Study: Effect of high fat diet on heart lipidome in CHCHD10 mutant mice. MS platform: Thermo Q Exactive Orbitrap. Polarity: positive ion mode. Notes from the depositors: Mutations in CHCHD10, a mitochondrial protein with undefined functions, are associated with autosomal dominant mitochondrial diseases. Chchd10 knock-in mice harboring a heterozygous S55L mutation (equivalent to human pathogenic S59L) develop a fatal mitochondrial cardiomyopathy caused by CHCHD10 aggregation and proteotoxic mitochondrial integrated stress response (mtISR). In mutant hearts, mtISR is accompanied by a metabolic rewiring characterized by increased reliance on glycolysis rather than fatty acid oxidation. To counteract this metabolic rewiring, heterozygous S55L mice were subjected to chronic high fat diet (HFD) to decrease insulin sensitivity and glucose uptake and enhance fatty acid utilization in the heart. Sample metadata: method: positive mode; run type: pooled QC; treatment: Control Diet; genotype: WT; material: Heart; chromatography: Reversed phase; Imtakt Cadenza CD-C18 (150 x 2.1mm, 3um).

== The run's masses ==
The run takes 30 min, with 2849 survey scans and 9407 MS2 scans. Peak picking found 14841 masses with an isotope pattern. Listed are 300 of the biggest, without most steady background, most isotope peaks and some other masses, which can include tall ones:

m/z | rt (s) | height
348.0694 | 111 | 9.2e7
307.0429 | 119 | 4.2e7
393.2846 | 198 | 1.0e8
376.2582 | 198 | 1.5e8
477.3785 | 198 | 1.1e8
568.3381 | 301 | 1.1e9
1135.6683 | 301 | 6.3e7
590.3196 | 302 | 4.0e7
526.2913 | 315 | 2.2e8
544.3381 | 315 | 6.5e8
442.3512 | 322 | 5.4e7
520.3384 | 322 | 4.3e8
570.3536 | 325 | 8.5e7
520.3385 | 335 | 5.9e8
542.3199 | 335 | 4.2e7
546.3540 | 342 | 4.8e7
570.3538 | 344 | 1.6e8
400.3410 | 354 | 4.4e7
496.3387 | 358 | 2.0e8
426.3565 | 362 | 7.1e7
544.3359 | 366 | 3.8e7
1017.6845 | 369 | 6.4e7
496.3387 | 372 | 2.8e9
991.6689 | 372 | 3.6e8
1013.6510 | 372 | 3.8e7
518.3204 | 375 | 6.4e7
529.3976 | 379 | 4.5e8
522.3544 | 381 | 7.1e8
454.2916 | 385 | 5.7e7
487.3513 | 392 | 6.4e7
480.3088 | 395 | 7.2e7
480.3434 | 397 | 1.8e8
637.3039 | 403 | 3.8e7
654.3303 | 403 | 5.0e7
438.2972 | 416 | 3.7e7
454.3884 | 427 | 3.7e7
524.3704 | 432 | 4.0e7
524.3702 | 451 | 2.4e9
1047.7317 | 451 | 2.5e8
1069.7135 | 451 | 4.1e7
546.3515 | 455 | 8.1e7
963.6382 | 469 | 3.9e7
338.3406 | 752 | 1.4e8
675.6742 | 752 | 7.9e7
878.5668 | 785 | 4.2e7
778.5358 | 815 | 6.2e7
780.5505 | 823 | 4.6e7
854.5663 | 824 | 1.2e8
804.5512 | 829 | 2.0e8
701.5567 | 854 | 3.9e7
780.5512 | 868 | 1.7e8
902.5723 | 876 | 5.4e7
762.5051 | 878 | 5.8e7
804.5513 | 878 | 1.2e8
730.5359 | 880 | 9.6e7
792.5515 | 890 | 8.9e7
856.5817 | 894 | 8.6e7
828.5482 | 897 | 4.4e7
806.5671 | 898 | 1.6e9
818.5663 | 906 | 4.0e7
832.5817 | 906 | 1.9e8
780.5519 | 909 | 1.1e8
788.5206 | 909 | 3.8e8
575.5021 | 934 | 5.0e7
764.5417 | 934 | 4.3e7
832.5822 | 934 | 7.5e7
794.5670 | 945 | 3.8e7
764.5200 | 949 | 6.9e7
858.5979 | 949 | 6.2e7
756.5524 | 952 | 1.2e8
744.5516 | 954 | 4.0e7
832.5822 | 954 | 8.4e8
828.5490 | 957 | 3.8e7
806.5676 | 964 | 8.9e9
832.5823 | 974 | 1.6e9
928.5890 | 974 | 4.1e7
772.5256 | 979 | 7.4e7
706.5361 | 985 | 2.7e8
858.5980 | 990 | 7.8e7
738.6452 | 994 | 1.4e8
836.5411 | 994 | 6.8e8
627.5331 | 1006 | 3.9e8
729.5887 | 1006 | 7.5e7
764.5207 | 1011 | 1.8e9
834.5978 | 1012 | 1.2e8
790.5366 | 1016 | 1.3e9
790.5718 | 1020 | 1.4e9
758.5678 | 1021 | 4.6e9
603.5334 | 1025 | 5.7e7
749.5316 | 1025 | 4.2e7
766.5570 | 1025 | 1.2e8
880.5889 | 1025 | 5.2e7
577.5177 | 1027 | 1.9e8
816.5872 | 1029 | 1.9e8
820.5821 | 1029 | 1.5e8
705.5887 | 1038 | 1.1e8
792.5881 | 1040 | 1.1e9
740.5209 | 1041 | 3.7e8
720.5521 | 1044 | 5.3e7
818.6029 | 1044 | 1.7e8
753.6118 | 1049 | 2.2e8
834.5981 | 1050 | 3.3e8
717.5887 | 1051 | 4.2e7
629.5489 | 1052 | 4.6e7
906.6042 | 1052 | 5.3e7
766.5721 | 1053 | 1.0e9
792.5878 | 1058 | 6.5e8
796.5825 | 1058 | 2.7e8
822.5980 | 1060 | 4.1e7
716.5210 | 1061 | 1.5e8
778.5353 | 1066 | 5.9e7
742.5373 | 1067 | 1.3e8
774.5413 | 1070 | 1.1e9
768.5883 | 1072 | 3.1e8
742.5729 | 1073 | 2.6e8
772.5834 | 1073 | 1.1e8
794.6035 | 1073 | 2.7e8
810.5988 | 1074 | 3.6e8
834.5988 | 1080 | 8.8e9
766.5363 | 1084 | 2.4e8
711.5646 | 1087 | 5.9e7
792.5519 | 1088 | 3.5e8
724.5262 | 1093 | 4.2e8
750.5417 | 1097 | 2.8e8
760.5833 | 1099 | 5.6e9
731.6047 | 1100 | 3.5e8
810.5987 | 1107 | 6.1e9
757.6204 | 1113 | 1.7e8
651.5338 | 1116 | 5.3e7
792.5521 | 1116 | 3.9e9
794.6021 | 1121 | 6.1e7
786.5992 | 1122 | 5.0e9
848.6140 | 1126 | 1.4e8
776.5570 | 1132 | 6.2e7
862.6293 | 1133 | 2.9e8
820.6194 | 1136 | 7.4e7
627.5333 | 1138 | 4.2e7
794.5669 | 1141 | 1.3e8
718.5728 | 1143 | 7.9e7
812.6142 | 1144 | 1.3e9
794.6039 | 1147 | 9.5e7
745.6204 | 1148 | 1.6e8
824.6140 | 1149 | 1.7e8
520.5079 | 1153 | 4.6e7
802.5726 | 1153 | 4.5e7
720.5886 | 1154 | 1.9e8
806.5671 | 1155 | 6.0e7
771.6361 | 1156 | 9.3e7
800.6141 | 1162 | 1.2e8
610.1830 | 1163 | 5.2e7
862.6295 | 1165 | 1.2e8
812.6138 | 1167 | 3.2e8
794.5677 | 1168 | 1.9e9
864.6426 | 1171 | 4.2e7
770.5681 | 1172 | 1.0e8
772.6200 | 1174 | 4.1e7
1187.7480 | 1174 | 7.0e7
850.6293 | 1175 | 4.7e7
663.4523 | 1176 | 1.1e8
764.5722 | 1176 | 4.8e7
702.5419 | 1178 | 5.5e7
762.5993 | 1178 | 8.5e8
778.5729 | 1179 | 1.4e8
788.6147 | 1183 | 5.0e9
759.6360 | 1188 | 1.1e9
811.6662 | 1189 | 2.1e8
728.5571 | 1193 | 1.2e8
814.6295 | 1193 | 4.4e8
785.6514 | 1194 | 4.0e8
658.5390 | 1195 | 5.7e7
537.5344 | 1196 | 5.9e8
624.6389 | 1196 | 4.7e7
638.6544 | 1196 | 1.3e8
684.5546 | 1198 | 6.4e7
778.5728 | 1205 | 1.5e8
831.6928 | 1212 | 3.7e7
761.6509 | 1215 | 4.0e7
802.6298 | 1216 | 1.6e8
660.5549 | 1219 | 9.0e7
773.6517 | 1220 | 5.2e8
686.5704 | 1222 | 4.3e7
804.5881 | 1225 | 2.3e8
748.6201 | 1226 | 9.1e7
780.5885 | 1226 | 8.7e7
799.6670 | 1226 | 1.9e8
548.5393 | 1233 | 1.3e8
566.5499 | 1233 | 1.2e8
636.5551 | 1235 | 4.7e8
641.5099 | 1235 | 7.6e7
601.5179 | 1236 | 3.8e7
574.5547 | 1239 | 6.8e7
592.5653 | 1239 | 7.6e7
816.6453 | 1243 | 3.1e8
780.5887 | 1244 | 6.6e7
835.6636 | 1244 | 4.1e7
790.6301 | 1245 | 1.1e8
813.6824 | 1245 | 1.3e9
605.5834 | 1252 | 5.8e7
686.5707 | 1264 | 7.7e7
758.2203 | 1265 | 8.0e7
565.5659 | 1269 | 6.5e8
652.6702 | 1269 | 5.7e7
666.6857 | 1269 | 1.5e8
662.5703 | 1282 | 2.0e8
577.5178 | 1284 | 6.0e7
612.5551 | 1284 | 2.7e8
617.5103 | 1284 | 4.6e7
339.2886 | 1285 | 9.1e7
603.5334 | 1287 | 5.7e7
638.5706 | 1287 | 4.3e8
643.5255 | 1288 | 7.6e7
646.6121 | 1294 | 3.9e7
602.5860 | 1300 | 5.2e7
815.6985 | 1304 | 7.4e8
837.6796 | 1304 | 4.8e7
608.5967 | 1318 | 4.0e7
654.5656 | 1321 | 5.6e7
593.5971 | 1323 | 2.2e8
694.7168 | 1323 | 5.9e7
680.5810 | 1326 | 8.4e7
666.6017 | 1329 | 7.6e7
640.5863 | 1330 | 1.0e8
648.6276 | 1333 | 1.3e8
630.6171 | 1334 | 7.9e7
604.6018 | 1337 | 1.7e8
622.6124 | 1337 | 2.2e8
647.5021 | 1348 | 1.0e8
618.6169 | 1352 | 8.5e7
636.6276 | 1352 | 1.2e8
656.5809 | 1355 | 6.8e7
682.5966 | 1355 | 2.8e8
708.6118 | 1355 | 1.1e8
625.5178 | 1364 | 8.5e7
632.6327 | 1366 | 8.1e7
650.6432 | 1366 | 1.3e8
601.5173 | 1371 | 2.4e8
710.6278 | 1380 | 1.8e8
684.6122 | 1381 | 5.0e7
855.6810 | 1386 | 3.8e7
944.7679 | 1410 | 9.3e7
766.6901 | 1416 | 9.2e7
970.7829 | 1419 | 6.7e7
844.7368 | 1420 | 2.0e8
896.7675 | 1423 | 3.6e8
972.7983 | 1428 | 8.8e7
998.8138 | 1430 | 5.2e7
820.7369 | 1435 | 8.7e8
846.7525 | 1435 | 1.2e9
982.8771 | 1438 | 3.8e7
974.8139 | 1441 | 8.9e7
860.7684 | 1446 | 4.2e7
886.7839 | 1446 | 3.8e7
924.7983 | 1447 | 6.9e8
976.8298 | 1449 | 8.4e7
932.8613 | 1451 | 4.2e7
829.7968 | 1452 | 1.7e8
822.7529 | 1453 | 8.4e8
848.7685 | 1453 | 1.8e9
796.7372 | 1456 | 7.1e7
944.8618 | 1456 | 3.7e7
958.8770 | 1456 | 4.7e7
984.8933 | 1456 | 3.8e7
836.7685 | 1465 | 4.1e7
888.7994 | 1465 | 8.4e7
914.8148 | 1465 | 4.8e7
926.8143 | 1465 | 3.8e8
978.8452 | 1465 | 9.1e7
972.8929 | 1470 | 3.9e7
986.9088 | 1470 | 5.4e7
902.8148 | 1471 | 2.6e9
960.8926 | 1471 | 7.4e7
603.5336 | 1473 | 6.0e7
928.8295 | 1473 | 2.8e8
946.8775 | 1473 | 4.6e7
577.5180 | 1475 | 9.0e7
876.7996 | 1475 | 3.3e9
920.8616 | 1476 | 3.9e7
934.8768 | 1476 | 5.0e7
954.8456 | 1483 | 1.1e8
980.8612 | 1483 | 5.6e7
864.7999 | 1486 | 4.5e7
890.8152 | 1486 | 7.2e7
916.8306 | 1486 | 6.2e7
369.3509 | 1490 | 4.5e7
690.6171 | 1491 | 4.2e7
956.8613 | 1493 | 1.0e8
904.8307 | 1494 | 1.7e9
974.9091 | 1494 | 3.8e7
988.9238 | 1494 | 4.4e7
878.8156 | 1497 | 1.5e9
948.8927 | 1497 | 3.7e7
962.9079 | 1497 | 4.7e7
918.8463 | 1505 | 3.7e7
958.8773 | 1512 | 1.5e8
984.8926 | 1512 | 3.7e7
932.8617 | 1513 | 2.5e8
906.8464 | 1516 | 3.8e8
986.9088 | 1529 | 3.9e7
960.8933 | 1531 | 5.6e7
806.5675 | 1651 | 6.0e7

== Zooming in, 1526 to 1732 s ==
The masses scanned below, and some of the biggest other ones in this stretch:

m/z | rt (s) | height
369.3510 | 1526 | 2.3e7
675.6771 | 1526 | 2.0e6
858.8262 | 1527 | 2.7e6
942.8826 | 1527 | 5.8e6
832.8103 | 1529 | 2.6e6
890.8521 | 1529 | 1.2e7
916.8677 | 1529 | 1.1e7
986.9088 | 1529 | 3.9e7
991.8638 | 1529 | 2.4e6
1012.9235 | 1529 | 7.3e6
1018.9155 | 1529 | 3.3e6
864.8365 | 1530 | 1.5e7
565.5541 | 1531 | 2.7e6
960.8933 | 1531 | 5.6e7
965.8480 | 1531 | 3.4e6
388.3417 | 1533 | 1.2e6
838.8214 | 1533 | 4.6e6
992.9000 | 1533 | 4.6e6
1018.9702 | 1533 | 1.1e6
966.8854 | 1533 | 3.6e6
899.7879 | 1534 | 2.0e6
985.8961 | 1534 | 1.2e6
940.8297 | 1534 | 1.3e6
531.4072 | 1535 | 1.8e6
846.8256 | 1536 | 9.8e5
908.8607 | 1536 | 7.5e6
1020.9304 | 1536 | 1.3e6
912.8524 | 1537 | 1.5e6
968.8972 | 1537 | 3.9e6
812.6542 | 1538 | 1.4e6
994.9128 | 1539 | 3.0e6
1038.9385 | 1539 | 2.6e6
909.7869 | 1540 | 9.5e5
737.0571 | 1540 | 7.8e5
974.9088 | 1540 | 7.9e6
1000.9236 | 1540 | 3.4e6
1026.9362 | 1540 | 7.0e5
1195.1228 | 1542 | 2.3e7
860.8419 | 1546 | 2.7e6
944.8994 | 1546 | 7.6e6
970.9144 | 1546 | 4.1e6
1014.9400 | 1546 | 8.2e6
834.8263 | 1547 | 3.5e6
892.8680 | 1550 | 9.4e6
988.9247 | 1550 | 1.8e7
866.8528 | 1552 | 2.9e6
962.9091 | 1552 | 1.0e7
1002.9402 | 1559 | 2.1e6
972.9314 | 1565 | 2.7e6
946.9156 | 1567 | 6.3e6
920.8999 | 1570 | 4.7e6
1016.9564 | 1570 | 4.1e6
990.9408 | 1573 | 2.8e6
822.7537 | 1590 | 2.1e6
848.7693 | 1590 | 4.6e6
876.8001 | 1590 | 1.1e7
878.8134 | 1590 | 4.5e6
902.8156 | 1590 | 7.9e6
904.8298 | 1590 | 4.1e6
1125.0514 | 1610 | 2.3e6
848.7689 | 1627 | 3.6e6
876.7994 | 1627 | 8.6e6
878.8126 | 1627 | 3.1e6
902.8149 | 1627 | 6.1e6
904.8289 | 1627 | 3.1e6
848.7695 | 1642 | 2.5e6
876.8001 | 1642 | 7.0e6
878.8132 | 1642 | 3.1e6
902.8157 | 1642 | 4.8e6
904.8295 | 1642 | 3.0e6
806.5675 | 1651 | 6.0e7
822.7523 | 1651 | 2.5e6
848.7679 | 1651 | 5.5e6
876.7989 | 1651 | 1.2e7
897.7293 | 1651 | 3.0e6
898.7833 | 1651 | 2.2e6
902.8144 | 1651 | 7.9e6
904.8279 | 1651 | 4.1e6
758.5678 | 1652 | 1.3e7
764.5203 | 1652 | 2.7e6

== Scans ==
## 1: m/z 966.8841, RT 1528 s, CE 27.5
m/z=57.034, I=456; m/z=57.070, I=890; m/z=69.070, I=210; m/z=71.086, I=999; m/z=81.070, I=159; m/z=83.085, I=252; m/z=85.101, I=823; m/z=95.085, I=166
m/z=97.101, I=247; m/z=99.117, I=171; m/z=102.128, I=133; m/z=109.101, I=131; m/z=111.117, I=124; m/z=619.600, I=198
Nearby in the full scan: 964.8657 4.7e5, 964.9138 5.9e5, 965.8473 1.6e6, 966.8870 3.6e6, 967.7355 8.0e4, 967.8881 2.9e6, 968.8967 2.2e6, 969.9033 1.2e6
Tentative composition C63H116NO5+. This ion alone may not settle the call. Estimated probability 0.61.
Peak formulas, by exact mass: 57.034: C3H5O+ | 57.070: C4H9+ | 69.070: C5H9+ | 71.086: C5H11+ | 81.070: C6H9+ | 83.085: C6H11+ | 85.101: C6H13+ | 95.085: C7H11+ | 97.101: C7H13+ | 99.117: C7H15+ | 102.128: C6H16N+ | 109.101: C8H13+ | 111.117: C8H15+ | 619.600: C41H79O3+

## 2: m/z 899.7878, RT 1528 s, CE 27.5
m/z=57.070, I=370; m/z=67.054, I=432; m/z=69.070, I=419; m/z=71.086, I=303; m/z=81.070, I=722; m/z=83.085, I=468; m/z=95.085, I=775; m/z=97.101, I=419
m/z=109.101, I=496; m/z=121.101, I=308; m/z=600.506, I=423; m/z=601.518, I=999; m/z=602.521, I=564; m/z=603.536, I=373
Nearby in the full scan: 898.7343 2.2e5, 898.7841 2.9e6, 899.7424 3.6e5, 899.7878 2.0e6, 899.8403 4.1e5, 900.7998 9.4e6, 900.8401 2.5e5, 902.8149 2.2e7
Tentative composition C57H104NO6+.

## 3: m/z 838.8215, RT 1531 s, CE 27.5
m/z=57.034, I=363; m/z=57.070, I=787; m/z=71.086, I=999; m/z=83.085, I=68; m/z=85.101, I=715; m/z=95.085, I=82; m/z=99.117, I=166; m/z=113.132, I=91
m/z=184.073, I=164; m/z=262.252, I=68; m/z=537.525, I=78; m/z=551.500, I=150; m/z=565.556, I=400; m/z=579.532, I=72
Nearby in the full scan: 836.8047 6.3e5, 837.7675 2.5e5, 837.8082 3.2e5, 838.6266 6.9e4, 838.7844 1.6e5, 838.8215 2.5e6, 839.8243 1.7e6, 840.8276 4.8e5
Tentative composition C53H108NO5+.
Peak formulas, by exact mass: 57.034: C3H5O+ | 57.070: C4H9+ | 71.086: C5H11+ | 83.085: C6H11+ | 85.101: C6H13+ | 95.085: C7H11+ | 99.117: C7H15+ | 113.132: C8H17+ | 262.252: C18H32N+ | 537.525: C35H69O3+ | 565.556: C37H73O3+

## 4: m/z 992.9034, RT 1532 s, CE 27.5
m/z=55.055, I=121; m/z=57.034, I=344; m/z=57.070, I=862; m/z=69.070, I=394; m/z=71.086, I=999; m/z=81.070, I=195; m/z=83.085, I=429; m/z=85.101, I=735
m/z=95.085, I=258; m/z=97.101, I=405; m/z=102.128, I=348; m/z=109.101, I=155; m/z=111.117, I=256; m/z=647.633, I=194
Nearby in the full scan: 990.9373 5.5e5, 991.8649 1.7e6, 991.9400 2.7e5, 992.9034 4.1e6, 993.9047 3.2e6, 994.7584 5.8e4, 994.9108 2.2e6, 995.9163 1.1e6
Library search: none. No confident formula. By mass alone: 111.117 C8H15+, 109.101 C8H13+, 102.128 C6H16N+, 97.101 C7H13+, 95.085 C7H11+, 85.101 C6H13+, 83.085 C6H11+, 81.070 C6H9+, 71.086 C5H11+, 69.070 C5H9+, 57.070 C4H9+, 57.034 C3H5O+, 55.055 C4H7+.

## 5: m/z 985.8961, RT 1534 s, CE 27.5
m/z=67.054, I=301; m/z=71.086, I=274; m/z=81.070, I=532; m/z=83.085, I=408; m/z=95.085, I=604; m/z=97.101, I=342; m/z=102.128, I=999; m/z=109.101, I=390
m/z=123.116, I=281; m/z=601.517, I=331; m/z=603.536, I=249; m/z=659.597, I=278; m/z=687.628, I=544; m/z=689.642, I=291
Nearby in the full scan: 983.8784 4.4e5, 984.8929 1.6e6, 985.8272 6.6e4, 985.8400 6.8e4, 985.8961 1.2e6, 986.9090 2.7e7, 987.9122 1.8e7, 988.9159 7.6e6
The ion is C63H118NO6+. The selected precursor is its M+1 isotope peak. Estimated probability 0.94.

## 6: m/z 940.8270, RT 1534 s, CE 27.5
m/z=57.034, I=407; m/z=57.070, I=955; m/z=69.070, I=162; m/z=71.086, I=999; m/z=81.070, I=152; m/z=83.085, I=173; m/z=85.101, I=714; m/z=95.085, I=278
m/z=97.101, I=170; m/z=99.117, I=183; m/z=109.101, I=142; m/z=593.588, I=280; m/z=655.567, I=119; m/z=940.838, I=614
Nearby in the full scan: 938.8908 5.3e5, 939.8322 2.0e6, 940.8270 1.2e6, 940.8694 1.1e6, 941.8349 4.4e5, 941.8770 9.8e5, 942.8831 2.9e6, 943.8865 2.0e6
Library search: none. No confident formula. By mass alone: 109.101 C8H13+, 99.117 C7H15+, 97.101 C7H13+, 95.085 C7H11+, 85.101 C6H13+, 83.085 C6H11+, 81.070 C6H9+, 71.086 C5H11+, 69.070 C5H9+, 57.070 C4H9+, 57.034 C3H5O+.

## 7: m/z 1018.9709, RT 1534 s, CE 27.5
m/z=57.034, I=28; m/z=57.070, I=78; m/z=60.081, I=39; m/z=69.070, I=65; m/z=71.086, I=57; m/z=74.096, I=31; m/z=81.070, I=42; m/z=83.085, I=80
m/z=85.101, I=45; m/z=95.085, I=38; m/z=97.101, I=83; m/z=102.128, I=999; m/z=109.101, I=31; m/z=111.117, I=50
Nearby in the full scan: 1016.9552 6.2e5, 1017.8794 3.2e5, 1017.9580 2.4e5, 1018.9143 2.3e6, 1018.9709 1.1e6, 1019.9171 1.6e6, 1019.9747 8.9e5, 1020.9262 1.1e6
Tentative composition C65H128NO6+. Estimated probability 0.88. Class: Glycerolipids. The spectrum may be mixed.
Peak formulas, by exact mass: 57.070: C4H9+ | 69.070: C5H9+ | 71.086: C5H11+ | 81.070: C6H9+ | 83.085: C6H11+ | 85.101: C6H13+ | 97.101: C7H13+ | 111.117: C8H15+

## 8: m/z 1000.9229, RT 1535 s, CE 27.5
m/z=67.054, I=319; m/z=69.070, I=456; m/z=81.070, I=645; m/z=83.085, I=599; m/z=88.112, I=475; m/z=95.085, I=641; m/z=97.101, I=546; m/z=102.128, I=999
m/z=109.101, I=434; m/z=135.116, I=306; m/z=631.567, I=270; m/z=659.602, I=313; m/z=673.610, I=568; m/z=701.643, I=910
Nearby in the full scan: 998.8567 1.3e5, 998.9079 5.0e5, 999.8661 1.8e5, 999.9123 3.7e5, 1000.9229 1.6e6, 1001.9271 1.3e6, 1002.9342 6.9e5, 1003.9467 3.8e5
Tentative composition C64H122NO6+. Estimated probability 0.53.
Peak formulas, by exact mass: 67.054: C5H7+ | 69.070: C5H9+ | 81.070: C6H9+ | 83.085: C6H11+ | 95.085: C7H11+ | 97.101: C7H13+ | 109.101: C8H13+ | 135.116: C10H15+ | 631.567: C41H75O4+ | 673.610: C44H81O4+ | 701.643: C46H85O4+

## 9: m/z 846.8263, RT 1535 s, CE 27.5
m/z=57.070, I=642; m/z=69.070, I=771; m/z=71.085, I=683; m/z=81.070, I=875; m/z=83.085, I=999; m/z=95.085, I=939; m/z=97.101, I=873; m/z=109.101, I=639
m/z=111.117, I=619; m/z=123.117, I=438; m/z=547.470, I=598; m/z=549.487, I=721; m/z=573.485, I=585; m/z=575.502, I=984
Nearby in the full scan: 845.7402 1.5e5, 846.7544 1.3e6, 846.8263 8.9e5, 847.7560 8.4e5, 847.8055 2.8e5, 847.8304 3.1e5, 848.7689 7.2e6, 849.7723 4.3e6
Tentative composition C55H108NO4+. This ion alone may not settle the call. Estimated probability 0.56. The spectrum may be mixed.
Peak formulas, by exact mass: 57.070: C4H9+ | 69.070: C5H9+ | 71.085: C5H11+ | 81.070: C6H9+ | 83.085: C6H11+ | 95.085: C7H11+ | 97.101: C7H13+ | 109.101: C8H13+ | 111.117: C8H15+ | 123.117: C9H15+ | 549.487: C35H65O4+

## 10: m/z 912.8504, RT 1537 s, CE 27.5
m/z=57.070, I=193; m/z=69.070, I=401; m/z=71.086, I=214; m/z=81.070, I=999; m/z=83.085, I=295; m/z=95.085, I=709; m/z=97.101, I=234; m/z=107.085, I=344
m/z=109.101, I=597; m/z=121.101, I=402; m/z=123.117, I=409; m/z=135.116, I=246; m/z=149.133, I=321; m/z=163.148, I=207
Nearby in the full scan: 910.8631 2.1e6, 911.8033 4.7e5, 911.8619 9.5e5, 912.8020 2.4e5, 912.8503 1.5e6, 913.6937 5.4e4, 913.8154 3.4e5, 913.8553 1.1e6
Tentative composition C63H110NO2+. Estimated probability 0.58.
Peak formulas, by exact mass: 57.070: C4H9+ | 69.070: C5H9+ | 71.086: C5H11+ | 81.070: C6H9+ | 83.085: C6H11+ | 95.085: C7H11+ | 97.101: C7H13+ | 107.085: C8H11+ | 109.101: C8H13+ | 121.101: C9H13+ | 123.117: C9H15+ | 135.116: C10H15+ | 149.133: C11H17+ | 163.148: C12H19+
Structure candidates for C63H106O2 [M+NH4]+, most likely first: 0.37 CCCCCCCCC=CCCCCCCCC(=O)OCC=C(C)CCC=C(C)CCC=C(C)CCC=C(C)CCC=C(C)CCC=C(C)CCC=C(C)CCC=C(C)CCC=C(C)C | 0.63 none of these

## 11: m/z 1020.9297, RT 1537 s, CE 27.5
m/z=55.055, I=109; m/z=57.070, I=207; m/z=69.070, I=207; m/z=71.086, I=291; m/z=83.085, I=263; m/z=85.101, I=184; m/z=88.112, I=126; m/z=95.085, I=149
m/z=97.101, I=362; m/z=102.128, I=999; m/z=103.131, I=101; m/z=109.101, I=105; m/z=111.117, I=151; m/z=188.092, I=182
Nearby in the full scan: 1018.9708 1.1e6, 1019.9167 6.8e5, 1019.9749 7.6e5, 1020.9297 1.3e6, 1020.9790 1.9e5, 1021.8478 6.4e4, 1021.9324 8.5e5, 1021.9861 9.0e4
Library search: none. No confident formula. By mass alone: 111.117 C8H15+, 109.101 C8H13+, 102.128 C6H16N+, 97.101 C7H13+, 95.085 C7H11+, 88.112 C5H14N+, 85.101 C6H13+, 83.085 C6H11+, 71.086 C5H11+, 69.070 C5H9+, 57.070 C4H9+, 55.055 C4H7+.

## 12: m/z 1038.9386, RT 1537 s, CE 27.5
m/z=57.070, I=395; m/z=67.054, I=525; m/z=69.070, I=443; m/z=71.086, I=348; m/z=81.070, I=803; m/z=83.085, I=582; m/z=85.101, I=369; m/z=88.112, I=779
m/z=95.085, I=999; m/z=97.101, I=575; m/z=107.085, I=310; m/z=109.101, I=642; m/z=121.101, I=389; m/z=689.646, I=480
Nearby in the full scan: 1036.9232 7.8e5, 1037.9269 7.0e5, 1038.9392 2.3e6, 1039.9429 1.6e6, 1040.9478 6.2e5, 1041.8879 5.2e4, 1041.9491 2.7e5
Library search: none. No confident formula. By mass alone: 121.101 C9H13+, 109.101 C8H13+, 107.085 C8H11+, 97.101 C7H13+, 95.085 C7H11+, 88.112 C5H14N+, 85.101 C6H13+, 83.085 C6H11+, 81.070 C6H9+, 71.086 C5H11+, 69.070 C5H9+, 67.054 C5H7+, 57.070 C4H9+.

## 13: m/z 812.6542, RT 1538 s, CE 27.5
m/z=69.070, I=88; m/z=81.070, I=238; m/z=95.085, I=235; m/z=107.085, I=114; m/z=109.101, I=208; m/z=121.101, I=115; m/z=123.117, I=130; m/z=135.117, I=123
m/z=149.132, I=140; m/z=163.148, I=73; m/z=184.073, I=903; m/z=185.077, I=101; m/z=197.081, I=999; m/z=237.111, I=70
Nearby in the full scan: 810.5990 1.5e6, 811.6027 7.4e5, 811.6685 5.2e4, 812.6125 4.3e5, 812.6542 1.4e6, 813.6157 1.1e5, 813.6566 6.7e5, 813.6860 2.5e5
Level 4: C47H91NO7P+.
Peak formulas, by exact mass: 69.070: C5H9+ | 81.070: C6H9+ | 95.085: C7H11+ | 107.085: C8H11+ | 109.101: C8H13+ | 121.101: C9H13+ | 123.117: C9H15+ | 135.117: C10H15+ | 149.132: C11H17+ | 163.148: C12H19+ | 197.081: C10H13O4+ | 237.111: C13H17O4+

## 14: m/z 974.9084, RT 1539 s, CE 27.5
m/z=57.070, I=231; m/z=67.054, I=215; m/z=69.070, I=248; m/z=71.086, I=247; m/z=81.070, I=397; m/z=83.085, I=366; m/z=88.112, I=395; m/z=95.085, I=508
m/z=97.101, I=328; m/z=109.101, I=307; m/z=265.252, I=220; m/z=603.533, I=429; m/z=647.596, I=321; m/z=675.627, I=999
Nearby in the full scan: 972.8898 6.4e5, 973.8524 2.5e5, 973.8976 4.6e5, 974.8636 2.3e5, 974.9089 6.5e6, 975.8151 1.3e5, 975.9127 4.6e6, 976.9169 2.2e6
The ion is C62H120NO6+. Estimated probability 0.99. Class: Glycerolipids.
Peak formulas, by exact mass: 57.070: C4H9+ | 67.054: C5H7+ | 69.070: C5H9+ | 71.086: C5H11+ | 81.070: C6H9+ | 83.085: C6H11+ | 95.085: C7H11+ | 97.101: C7H13+ | 109.101: C8H13+ | 265.252: C18H33O+ | 603.533: C39H71O4+ | 647.596: C42H79O4+ | 675.627: C44H83O4+

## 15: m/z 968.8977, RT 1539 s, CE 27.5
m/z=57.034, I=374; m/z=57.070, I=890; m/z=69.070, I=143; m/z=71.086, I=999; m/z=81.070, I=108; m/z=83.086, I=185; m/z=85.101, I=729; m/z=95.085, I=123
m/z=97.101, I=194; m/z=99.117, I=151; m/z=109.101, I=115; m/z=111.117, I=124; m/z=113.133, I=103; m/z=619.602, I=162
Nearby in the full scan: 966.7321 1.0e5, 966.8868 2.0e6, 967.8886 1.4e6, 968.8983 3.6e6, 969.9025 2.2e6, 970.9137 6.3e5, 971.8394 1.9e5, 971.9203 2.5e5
Tentative composition C63H118NO5+. Estimated probability 0.78.
Peak formulas, by exact mass: 57.034: C3H5O+ | 57.070: C4H9+ | 69.070: C5H9+ | 71.086: C5H11+ | 81.070: C6H9+ | 83.086: C6H11+ | 85.101: C6H13+ | 95.085: C7H11+ | 97.101: C7H13+ | 99.117: C7H15+ | 109.101: C8H13+ | 111.117: C8H15+ | 113.133: C8H17+ | 619.602: C41H79O3+

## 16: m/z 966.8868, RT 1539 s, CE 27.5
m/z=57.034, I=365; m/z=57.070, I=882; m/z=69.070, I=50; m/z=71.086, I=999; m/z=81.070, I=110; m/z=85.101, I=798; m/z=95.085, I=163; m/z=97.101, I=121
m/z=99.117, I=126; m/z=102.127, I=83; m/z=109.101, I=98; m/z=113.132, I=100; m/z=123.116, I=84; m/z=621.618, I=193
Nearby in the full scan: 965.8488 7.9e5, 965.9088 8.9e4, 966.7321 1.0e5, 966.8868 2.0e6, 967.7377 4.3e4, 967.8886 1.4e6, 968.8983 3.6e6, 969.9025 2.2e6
Tentative composition C63H116NO5+. This ion alone may not settle the call. Estimated probability 0.65.
Peak formulas, by exact mass: 57.034: C3H5O+ | 57.070: C4H9+ | 69.070: C5H9+ | 71.086: C5H11+ | 81.070: C6H9+ | 85.101: C6H13+ | 95.085: C7H11+ | 97.101: C7H13+ | 99.117: C7H15+ | 102.127: C6H16N+ | 109.101: C8H13+ | 113.132: C8H17+ | 123.116: C9H15+ | 621.618: C41H81O3+

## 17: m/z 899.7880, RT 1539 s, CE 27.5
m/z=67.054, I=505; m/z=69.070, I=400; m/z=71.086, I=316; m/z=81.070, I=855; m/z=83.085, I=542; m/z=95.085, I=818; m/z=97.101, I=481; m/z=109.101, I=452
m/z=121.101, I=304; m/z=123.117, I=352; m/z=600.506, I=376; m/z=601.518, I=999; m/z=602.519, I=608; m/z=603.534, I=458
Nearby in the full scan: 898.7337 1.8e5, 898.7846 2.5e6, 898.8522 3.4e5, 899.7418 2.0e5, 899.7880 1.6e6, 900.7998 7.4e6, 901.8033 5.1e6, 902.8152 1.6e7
Tentative composition C57H104NO6+.

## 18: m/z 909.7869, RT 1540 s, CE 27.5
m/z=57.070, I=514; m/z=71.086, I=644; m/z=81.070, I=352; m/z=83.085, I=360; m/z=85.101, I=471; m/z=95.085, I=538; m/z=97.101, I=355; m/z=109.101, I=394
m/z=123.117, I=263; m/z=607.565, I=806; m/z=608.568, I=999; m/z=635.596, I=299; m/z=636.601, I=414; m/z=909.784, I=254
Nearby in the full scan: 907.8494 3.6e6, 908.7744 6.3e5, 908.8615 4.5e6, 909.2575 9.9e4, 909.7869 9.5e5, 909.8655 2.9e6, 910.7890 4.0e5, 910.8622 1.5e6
Tentative composition C57H106NaO6+. Estimated probability 0.67. The spectrum may be mixed.
Peak formulas, by exact mass: 57.070: C4H9+ | 71.086: C5H11+ | 81.070: C6H9+ | 83.085: C6H11+ | 85.101: C6H13+ | 95.085: C7H11+ | 97.101: C7H13+ | 109.101: C8H13+ | 123.117: C9H15+ | 909.784: precursor

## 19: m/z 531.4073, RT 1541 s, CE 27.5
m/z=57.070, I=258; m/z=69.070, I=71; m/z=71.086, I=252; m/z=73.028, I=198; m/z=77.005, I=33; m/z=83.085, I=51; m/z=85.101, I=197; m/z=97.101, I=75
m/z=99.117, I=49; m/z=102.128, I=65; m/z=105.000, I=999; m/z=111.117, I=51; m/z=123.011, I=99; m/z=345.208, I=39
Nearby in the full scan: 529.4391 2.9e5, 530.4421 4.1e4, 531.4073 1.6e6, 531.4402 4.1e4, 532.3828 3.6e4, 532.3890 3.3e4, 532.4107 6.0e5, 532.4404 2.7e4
Likely CCCCCCCCCCCCOC(=O)CCSCCC(=O)OCCCCCCC(O)CCCCC or a close isomer (C30H58O5S, [M+H]+). Estimated probability 0.87. Class: Carboxylic acids and derivatives.
Peak formulas, by exact mass: 57.070: C4H9+ | 69.070: C5H9+ | 71.086: C5H11+ | 73.028: C3H5O2+ | 83.085: C6H11+ | 85.101: C6H13+ | 97.101: C7H13+ | 99.117: C7H15+ | 105.000: C3H5O2S+ | 111.117: C8H15+ | 123.011: C3H7O3S+

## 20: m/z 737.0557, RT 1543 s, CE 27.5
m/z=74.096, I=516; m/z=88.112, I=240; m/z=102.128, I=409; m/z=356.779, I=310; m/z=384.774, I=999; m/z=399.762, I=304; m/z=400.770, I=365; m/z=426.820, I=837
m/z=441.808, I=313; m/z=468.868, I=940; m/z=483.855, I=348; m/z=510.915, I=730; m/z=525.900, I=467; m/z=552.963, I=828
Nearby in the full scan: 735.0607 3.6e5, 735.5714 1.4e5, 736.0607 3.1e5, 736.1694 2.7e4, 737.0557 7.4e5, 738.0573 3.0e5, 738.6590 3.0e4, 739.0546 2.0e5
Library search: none. No confident formula. By mass alone: 102.128 C6H16N+, 88.112 C5H14N+, 74.096 C4H12N+.

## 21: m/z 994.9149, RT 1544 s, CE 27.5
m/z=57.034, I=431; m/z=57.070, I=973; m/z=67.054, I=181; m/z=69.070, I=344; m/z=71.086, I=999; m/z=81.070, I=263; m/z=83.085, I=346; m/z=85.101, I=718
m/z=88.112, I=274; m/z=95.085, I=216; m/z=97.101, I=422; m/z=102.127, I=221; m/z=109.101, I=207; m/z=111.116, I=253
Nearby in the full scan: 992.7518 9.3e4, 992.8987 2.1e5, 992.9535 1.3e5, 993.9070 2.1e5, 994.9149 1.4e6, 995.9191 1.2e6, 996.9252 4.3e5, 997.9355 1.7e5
Tentative composition C65H120NO5+. This ion alone may not settle the call. Estimated probability 0.79.
Peak formulas, by exact mass: 57.034: C3H5O+ | 57.070: C4H9+ | 67.054: C5H7+ | 69.070: C5H9+ | 71.086: C5H11+ | 81.070: C6H9+ | 83.085: C6H11+ | 85.101: C6H13+ | 88.112: C5H14N+ | 95.085: C7H11+ | 97.101: C7H13+ | 102.127: C6H16N+ | 109.101: C8H13+ | 111.116: C8H15+

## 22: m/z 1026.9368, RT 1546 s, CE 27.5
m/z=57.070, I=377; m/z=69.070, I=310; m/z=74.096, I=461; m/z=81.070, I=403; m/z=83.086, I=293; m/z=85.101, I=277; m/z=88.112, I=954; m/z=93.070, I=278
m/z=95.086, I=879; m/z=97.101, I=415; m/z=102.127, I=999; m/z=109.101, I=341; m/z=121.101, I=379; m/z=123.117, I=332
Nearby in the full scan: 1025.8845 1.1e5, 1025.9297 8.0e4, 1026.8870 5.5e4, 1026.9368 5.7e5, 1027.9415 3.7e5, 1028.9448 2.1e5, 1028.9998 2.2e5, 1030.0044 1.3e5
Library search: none. No confident formula. By mass alone: 123.117 C9H15+, 121.101 C9H13+, 109.101 C8H13+, 102.127 C6H16N+, 97.101 C7H13+, 95.086 C7H11+, 93.070 C7H9+, 88.112 C5H14N+, 85.101 C6H13+, 83.086 C6H11+, 81.070 C6H9+, 74.096 C4H12N+, 69.070 C5H9+, 57.070 C4H9+.

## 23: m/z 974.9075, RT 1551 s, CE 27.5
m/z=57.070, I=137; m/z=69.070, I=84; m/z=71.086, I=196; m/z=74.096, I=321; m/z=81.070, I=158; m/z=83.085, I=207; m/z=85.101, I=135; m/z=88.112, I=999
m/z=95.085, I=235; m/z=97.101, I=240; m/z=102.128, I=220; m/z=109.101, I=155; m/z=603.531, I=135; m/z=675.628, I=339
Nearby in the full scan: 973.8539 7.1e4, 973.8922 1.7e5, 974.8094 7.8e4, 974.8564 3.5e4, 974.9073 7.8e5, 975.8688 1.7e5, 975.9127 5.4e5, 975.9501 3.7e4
Tentative composition C62H120NO6+. Estimated probability 0.87. Class: Glycerolipids.
Peak formulas, by exact mass: 57.070: C4H9+ | 69.070: C5H9+ | 71.086: C5H11+ | 81.070: C6H9+ | 83.085: C6H11+ | 85.101: C6H13+ | 95.085: C7H11+ | 97.101: C7H13+ | 109.101: C8H13+ | 675.628: C44H83O4+

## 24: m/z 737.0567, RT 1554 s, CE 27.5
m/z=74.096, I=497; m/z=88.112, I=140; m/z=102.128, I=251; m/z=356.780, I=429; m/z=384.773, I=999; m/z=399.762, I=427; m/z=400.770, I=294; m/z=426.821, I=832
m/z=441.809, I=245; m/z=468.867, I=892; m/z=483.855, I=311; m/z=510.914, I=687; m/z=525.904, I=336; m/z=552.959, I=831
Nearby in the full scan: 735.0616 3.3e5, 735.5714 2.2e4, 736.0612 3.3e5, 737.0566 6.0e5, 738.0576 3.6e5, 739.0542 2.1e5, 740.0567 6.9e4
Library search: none. No confident formula. By mass alone: 102.128 C6H16N+, 88.112 C5H14N+, 74.096 C4H12N+.

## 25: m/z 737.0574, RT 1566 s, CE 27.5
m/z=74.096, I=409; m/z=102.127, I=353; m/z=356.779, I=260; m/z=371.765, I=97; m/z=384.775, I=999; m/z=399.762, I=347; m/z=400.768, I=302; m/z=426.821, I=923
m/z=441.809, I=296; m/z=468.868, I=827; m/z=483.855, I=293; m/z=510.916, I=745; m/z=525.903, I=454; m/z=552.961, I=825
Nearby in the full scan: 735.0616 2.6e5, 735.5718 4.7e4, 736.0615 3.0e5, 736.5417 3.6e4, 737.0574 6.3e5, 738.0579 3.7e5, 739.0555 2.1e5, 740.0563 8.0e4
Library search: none. No confident formula. By mass alone: 102.127 C6H16N+, 74.096 C4H12N+.

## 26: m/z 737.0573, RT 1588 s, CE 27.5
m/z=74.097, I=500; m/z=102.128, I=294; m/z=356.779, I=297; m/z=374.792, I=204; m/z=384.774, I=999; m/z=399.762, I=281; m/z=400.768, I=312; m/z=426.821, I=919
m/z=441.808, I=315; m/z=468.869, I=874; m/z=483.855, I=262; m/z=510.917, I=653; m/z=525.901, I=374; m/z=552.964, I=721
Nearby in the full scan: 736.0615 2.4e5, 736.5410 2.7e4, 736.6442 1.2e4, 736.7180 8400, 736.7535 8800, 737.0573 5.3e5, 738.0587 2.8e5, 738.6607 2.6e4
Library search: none. No confident formula. By mass alone: 102.128 C6H16N+, 74.097 C4H12N+.

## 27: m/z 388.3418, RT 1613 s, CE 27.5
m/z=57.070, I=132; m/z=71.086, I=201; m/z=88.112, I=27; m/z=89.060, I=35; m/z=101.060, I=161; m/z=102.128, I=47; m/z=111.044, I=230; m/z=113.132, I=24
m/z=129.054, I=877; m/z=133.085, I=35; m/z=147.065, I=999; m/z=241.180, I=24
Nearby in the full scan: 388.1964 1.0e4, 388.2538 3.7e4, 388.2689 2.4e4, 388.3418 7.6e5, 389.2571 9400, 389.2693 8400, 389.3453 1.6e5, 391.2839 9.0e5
The ion is C22H46NO4+. Estimated probability 1.00. Class: Fatty Acyls.
Peak formulas, by exact mass: 57.070: C4H9+ | 71.086: C5H11+ | 101.060: C5H9O2+ | 111.044: C6H7O2+ | 129.054: C6H9O3+ | 147.065: C6H11O4+

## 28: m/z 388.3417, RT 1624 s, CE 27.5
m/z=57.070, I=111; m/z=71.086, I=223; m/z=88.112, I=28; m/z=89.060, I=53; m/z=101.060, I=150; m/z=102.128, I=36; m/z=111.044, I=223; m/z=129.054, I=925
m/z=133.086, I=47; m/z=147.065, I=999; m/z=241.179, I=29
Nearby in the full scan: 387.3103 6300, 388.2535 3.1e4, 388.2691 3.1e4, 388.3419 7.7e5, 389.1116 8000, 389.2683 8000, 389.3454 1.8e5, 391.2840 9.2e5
The ion is C22H46NO4+. Estimated probability 1.00. Class: Fatty Acyls.
Peak formulas, by exact mass: 57.070: C4H9+ | 71.086: C5H11+ | 101.060: C5H9O2+ | 111.044: C6H7O2+ | 129.054: C6H9O3+ | 147.065: C6H11O4+

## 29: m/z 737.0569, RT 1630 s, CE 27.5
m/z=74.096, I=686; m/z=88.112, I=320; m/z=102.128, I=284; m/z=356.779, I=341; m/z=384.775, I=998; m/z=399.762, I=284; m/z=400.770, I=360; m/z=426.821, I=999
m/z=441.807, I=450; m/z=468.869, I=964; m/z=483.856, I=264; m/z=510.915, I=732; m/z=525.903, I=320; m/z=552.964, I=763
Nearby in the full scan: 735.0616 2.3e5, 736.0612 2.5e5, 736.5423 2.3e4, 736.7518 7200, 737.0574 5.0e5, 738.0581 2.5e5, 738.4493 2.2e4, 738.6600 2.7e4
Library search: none. No confident formula. By mass alone: 102.128 C6H16N+, 88.112 C5H14N+, 74.096 C4H12N+.

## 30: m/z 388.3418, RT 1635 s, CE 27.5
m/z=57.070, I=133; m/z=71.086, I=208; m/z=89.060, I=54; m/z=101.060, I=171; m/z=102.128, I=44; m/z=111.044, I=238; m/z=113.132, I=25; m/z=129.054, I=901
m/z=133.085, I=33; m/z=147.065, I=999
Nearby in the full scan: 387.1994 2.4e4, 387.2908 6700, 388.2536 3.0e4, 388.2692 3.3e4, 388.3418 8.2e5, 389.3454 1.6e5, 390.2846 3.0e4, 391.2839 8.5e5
The ion is C22H46NO4+. Estimated probability 1.00. Class: Fatty Acyls.
Peak formulas, by exact mass: 57.070: C4H9+ | 71.086: C5H11+ | 101.060: C5H9O2+ | 111.044: C6H7O2+ | 129.054: C6H9O3+ | 147.065: C6H11O4+

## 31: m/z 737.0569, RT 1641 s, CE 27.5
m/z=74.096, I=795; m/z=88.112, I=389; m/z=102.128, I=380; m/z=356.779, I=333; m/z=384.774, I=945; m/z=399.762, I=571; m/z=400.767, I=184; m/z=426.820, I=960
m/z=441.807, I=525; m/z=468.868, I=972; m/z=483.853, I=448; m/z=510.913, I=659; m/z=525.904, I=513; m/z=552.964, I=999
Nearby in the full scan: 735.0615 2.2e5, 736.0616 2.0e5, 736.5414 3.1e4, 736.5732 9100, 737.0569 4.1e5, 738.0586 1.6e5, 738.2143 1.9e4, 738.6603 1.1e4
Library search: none. No confident formula. By mass alone: 102.128 C6H16N+, 88.112 C5H14N+, 74.096 C4H12N+.

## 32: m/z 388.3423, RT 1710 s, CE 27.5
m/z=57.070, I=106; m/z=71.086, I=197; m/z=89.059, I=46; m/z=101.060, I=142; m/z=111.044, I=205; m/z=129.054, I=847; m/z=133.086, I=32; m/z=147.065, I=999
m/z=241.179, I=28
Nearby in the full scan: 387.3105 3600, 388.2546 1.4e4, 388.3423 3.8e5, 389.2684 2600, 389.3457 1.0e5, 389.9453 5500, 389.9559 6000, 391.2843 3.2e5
Di(2-ethylhexyl) adipate, CCCCC(CC)COC(=O)CCCCC(=O)OCC(CC)CCCC or a close isomer (C22H42O4, [M+NH4]+). Estimated probability 0.96. Class: Fatty Acyls.
Peak formulas, by exact mass: 57.070: C4H9+ | 71.086: C5H11+ | 101.060: C5H9O2+ | 111.044: C6H7O2+ | 129.054: C6H9O3+ | 147.065: C6H11O4+
Structure candidates for C22H42O4 [M+NH4]+, most likely first: 0.47 Di(2-ethylhexyl) adipate, CCCCC(CC)COC(=O)CCCCC(=O)OCC(CC)CCCC | 0.53 none of these

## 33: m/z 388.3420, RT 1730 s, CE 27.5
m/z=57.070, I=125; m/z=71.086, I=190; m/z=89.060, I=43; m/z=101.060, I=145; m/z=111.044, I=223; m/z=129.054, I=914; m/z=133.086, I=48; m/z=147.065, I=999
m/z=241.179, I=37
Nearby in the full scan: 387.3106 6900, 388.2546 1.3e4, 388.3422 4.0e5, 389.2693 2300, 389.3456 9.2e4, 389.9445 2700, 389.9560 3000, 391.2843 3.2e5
Di(2-ethylhexyl) adipate, CCCCC(CC)COC(=O)CCCCC(=O)OCC(CC)CCCC or a close isomer (C22H42O4, [M+NH4]+). Estimated probability 0.96. Class: Fatty Acyls.
Peak formulas, by exact mass: 57.070: C4H9+ | 71.086: C5H11+ | 101.060: C5H9O2+ | 111.044: C6H7O2+ | 129.054: C6H9O3+ | 147.065: C6H11O4+
Structure candidates for C22H42O4 [M+NH4]+, most likely first: 0.47 Di(2-ethylhexyl) adipate, CCCCC(CC)COC(=O)CCCCC(=O)OCC(CC)CCCC | 0.53 none of these

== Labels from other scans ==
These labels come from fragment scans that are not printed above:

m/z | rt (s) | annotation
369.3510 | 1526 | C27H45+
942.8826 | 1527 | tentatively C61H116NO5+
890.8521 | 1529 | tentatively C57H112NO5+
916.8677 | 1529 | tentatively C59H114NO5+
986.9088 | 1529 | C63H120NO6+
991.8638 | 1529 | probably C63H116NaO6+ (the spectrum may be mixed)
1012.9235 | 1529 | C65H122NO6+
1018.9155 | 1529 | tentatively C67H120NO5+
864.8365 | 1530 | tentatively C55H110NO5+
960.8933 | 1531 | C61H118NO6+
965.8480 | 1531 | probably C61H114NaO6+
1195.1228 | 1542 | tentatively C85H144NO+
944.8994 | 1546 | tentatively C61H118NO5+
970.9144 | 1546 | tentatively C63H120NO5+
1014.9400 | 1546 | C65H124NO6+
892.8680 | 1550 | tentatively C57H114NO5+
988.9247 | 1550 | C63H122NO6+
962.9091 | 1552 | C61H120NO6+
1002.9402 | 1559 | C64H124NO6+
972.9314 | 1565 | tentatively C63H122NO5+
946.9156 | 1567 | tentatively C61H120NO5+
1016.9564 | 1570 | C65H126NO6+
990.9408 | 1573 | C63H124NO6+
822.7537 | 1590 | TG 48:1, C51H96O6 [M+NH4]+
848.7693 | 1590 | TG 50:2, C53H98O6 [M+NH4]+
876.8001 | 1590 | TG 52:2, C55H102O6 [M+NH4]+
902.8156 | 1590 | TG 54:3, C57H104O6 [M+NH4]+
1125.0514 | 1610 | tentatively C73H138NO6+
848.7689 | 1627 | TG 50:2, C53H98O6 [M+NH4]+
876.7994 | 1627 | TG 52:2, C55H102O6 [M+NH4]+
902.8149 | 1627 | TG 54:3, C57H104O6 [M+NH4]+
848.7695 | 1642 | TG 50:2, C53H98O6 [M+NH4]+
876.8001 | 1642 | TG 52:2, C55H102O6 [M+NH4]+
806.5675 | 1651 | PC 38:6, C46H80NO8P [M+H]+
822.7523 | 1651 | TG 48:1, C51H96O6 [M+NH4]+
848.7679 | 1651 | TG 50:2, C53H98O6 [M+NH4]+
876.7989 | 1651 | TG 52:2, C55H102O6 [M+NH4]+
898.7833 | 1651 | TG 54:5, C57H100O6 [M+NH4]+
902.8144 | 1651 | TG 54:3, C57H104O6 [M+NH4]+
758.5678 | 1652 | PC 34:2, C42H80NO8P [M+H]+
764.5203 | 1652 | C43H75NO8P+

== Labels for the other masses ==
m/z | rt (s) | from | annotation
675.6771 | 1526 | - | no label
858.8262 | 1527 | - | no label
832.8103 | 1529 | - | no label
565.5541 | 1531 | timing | probably an in-source fragment of the molecule that gives 838.8214 (tentatively C53H108NO5+)
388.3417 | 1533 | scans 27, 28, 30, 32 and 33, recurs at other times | Di(2-ethylhexyl) adipate or an isomer, C22H42O4 [M+NH4]+, usually a lab contaminant (perhaps background, or a peak's tail)
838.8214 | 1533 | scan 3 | tentatively C53H108NO5+
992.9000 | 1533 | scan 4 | no label
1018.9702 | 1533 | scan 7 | tentatively C65H128NO6+ (the spectrum may be mixed)
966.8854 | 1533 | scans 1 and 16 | tentatively C63H116NO5+
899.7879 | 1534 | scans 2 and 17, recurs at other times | perhaps an isotope peak of C57H104NO6+ (perhaps background, or a peak's tail)
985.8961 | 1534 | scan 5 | perhaps an isotope peak of C63H118NO6+
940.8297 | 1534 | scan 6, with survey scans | probably an isotope peak of 939.8323
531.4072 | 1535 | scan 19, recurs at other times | likely CCCCCCCCCCCCOC(=O)CCSCCC(=O)OCCCCCCC(O)CCCCC or an isomer, C30H58O5S [M+H]+, usually a lab contaminant (perhaps background, or a peak's tail)
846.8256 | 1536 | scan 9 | tentatively C55H108NO4+ (the spectrum may be mixed)
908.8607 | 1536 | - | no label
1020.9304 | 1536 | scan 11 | no label
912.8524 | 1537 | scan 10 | tentatively C63H110NO2+
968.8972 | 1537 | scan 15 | tentatively C63H118NO5+
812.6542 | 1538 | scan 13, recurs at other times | C47H91NO7P+ (perhaps background, or a peak's tail)
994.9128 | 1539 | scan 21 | tentatively C65H120NO5+
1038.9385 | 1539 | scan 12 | no label
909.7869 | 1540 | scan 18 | tentatively C57H106NaO6+ (the spectrum may be mixed)
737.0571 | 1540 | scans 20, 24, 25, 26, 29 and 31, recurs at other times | no label (perhaps background, or a peak's tail)
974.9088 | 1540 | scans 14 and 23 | C62H120NO6+
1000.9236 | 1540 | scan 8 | tentatively C64H122NO6+
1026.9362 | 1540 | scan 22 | no label
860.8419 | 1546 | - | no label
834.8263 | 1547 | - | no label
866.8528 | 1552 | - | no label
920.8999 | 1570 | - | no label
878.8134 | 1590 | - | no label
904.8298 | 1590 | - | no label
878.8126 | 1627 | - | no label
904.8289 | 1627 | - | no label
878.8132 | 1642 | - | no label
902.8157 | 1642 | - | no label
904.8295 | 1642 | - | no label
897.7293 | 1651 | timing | probably [M+K]+ of the molecule that gives 876.7989 (TG 52:2)
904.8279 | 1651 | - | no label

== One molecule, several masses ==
- At 1651 s, 2 masses probably come from one molecule, TG 52:2 (C55H102O6): 876.7989 [M+NH4]+ and 897.7293 [M+K]+.